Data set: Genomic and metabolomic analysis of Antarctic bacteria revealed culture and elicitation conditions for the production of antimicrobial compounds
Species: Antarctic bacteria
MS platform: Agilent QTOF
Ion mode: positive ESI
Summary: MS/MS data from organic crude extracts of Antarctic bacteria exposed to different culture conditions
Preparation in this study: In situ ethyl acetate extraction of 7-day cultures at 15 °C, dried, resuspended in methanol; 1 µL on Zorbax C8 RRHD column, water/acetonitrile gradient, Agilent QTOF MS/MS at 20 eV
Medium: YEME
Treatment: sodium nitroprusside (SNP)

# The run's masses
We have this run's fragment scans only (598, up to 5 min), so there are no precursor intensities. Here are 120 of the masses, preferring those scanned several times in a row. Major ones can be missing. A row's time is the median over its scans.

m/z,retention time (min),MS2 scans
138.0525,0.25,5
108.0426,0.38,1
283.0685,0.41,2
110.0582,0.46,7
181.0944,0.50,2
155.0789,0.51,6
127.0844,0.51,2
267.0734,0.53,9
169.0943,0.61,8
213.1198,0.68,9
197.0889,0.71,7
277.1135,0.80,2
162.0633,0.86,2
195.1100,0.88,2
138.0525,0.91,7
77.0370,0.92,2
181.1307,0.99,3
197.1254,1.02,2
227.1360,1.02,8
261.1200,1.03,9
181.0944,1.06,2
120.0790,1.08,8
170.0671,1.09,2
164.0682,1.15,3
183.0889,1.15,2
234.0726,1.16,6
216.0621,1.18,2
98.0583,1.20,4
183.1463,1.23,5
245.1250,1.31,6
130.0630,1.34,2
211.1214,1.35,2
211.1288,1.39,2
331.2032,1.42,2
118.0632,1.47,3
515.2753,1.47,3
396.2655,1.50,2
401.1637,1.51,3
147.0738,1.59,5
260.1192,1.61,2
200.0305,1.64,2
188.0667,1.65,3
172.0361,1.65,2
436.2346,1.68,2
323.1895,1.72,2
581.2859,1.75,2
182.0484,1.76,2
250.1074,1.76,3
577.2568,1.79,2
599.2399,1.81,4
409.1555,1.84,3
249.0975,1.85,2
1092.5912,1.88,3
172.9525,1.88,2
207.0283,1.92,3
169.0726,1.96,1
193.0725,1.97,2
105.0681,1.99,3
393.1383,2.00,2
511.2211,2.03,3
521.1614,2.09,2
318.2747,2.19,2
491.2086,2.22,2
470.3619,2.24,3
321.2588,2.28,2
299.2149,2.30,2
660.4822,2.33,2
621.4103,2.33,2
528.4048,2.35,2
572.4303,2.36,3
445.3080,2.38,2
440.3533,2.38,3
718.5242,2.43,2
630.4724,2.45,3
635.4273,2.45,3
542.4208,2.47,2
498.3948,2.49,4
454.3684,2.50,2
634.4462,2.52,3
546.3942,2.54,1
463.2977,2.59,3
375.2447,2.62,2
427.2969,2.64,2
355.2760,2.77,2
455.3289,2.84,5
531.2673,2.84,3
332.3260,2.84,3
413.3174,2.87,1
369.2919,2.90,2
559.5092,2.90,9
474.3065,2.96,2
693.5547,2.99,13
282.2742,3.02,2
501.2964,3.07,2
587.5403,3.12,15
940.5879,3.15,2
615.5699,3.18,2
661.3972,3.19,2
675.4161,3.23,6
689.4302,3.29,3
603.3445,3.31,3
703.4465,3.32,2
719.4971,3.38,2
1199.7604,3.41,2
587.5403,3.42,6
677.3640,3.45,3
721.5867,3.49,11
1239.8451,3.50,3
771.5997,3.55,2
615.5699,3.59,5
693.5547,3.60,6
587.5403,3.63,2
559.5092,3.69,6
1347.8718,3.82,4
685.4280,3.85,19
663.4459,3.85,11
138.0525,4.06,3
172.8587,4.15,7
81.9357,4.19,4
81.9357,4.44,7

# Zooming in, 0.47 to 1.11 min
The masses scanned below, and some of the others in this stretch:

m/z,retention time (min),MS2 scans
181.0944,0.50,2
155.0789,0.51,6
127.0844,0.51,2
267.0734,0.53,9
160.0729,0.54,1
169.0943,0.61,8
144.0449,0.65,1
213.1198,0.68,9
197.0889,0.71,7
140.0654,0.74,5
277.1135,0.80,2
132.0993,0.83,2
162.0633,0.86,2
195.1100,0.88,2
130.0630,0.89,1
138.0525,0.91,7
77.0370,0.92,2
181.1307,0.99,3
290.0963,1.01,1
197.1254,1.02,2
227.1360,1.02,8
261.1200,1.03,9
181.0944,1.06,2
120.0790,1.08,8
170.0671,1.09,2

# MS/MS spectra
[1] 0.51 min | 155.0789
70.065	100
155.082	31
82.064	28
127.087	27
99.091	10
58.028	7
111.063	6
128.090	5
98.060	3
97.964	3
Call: [M+H]+ of C7H10N2O2; probably Cyclo-prolylglycine, O=C1NCC(=O)N2CCCC12 or a near isomer. Class: Carboxylic acids and derivatives.
Fragment ions: 58.028 C2H4NO+; 70.065 C4H8N+; 82.064 C5H8N+; 99.091 C5H11N2+; 127.087 C6H11N2O+; 155.082 precursor

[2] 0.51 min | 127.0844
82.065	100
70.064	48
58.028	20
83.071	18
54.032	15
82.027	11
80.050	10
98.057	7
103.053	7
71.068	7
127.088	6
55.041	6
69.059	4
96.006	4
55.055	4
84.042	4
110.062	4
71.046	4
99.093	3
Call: Precursor loses C2H7N to 82.027. By mass alone: 70.064 C4H8N+, 58.028 C2H4NO+, 54.032 C3H4N+.

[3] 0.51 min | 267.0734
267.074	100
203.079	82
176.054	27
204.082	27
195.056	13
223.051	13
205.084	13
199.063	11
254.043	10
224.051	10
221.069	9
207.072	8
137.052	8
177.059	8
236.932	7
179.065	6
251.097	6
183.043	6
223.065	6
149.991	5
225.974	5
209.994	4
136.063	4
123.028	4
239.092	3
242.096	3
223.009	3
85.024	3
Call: Tentative composition C10H16N2NaO3S+. A better scan would help confirm this.
Fragment ions: 183.043 C7H12NaO2S+; 195.056 C7H12N2NaOS+; 203.079 C9H12N2NaO2+; 207.072 C8H12N2NaO3+; 221.069 C9H14N2NaOS+; 267.074 precursor
Candidates for C10H16N2O3S [M+Na]+, with the chance of each: Cyclo(L-Pro-OMet), C[S+]([O-])CCC1NC(=O)C2CCCN2C1=O, p=22%; something else, p=78%

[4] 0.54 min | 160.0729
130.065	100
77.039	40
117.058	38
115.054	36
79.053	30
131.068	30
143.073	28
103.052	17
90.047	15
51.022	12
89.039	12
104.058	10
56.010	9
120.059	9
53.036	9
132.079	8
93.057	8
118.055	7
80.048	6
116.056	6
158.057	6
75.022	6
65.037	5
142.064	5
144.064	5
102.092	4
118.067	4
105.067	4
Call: Ion formula C8H11NNaO+; adduct and structure open. Another ion of the same compound would help confirm this.

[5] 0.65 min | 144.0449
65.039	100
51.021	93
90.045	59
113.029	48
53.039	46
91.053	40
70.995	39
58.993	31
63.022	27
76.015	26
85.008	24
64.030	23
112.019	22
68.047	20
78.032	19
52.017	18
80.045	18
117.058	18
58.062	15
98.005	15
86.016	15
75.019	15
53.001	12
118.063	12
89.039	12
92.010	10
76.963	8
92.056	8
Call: Tentative composition C9H6NO+. This spectrum alone may not be enough to confirm it.

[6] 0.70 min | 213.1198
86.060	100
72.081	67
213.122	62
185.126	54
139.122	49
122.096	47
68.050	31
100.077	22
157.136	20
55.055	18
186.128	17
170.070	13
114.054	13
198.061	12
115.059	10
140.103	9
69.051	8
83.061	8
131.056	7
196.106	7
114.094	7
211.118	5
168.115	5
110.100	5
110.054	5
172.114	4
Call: Likely formula C10H16N2O3 ([M+H]+, ion C10H17N2O3+). Class: Carboxylic acids and derivatives.
Fragment ions: 55.055 C4H7+; 68.050 C4H6N+; 72.081 C4H10N+; 83.061 C4H7N2+; 86.060 C4H8NO+; 100.077 C5H10NO+; 114.054 C5H8NO2+; 122.096 C8H12N+; 139.122 C8H15N2+

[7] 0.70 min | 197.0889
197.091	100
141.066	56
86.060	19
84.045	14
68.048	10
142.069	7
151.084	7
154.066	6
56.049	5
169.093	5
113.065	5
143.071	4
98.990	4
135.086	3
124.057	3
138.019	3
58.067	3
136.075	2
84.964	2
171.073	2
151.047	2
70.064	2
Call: Precursor loses CH2O2 to 151.084, C5H7NO3 to 68.048. By mass alone: 86.060 C4H8NO+, 84.045 C4H6NO+, 56.049 C3H6N+.

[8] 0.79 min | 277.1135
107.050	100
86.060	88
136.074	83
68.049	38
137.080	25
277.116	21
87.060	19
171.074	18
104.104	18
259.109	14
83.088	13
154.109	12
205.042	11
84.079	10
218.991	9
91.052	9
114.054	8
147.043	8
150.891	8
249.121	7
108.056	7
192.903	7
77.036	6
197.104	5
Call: Tentatively cyclo(3-Hydroxy-Pro-Tyr), O=C1NC(Cc2ccc(O)cc2)C(=O)N2CC(O)CC12 or a related isomer (C14H16N2O4, [M+H]+). Class: Carboxylic acids and derivatives.
Fragment ions: 68.049 C4H6N+; 86.060 C4H8NO+; 107.050 C7H7O+; 114.054 C5H8NO2+; 136.074 C8H10NO+; 147.043 C9H7O2+; 249.121 C13H17N2O3+; 259.109 C14H15N2O3+; 277.116 precursor

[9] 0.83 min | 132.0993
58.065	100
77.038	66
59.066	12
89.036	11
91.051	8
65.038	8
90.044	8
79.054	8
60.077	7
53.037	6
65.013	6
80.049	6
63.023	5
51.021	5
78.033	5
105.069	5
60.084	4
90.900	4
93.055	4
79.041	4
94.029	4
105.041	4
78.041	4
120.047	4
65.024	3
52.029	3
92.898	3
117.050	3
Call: By mass alone: 58.065 C3H8N+.

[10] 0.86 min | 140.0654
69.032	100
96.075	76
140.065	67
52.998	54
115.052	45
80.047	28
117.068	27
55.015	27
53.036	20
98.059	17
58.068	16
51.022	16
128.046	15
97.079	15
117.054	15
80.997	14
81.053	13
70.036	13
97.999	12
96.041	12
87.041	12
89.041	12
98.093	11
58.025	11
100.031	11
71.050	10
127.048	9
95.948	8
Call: Precursor loses CO2 to 96.075.

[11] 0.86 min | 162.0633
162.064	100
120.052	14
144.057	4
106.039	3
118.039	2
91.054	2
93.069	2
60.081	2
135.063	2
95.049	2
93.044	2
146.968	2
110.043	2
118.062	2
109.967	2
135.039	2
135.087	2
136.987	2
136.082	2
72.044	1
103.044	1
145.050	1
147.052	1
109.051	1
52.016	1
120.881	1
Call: By mass alone: 72.044 C3H6NO+.

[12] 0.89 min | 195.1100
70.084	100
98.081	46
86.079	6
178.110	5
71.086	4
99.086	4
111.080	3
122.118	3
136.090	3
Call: Tentative composition C10H15N2O2+. A better scan would help confirm this. Much of the strong signal is not assigned to this ion.

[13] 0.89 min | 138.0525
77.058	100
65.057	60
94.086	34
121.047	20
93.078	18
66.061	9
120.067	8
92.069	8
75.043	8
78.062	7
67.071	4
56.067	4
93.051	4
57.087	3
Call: By mass alone: 75.043 C3H7O2+.

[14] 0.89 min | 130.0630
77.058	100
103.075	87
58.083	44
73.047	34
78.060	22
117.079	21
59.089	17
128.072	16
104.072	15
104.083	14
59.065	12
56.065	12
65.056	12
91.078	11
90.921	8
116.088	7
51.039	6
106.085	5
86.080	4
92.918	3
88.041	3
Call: No confident match or formula.

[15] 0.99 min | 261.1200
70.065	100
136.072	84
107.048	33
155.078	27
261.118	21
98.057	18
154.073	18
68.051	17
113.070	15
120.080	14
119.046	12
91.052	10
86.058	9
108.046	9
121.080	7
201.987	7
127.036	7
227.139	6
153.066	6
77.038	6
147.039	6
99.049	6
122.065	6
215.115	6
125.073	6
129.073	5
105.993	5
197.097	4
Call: Tentatively cyclo(tyrosyl-prolyl), O=C1NC(Cc2ccc(O)cc2)C(=O)N2CCCC12 or a related isomer (C14H16N2O3, [M+H]+).
Fragment ions: 68.051 C4H6N+; 70.065 C4H8N+; 77.038 C6H5+; 86.058 C4H8NO+; 107.048 C7H7O+; 113.070 C5H9N2O+; 119.046 C3H7N2O3+; 120.080 C8H10N+; 153.066 C7H9N2O2+; 215.115 C13H15N2O+

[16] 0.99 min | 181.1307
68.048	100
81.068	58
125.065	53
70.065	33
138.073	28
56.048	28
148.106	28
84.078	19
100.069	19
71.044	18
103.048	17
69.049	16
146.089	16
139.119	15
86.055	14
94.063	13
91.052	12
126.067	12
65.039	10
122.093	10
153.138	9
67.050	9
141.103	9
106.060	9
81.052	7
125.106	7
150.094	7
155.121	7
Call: Precursor loses C2H2O to 139.119. By mass alone: 70.065 C4H8N+, 56.048 C3H6N+.

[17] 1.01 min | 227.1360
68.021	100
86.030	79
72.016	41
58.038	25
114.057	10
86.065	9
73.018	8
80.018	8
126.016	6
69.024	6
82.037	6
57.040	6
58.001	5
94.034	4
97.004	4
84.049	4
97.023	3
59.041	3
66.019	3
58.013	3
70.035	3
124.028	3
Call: Tentative composition C11H19N2O3+. A better scan would help confirm this. Much of the strong signal is not assigned to this ion.

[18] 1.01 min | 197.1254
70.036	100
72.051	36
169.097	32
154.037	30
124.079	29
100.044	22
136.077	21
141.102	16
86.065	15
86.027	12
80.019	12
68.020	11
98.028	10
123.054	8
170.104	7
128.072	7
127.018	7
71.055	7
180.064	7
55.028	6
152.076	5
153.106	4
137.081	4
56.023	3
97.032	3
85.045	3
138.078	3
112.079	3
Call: Unassigned.

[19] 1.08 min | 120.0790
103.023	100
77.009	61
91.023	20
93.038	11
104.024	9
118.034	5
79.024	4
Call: Tentative composition C8H10N+. A better scan would help confirm this. Much of the strong signal is not assigned to this ion.

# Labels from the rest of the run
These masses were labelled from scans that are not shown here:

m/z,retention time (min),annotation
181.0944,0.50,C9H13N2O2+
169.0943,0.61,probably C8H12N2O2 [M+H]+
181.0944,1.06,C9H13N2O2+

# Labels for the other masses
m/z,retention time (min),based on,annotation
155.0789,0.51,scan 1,"likely Cyclo-prolylglycine or an isomer, C7H10N2O2 [M+H]+"
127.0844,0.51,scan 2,unknown
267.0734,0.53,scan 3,tentatively C10H16N2NaO3S+
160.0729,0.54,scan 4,probably C8H11NNaO+
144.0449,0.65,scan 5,tentatively C9H6NO+
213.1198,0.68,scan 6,probably C10H16N2O3 [M+H]+
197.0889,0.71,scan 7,unknown
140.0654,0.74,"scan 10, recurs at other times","unknown (perhaps background, or a peak's tail)"
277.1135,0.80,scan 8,"tentatively cyclo(3-Hydroxy-Pro-Tyr) or an isomer, C14H16N2O4 [M+H]+"
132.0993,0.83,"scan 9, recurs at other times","unknown (perhaps background, or a peak's tail)"
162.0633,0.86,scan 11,unknown
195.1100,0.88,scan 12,tentatively C10H15N2O2+ (the spectrum may be mixed)
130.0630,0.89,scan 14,unknown
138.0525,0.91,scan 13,unknown
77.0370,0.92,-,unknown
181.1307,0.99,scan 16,unknown
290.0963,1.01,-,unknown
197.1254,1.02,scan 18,unknown
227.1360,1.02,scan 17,tentatively C11H19N2O3+ (the spectrum may be mixed)
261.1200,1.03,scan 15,"tentatively cyclo(tyrosyl-prolyl) or an isomer, C14H16N2O3 [M+H]+"
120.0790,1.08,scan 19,tentatively C8H10N+ (the spectrum may be mixed)
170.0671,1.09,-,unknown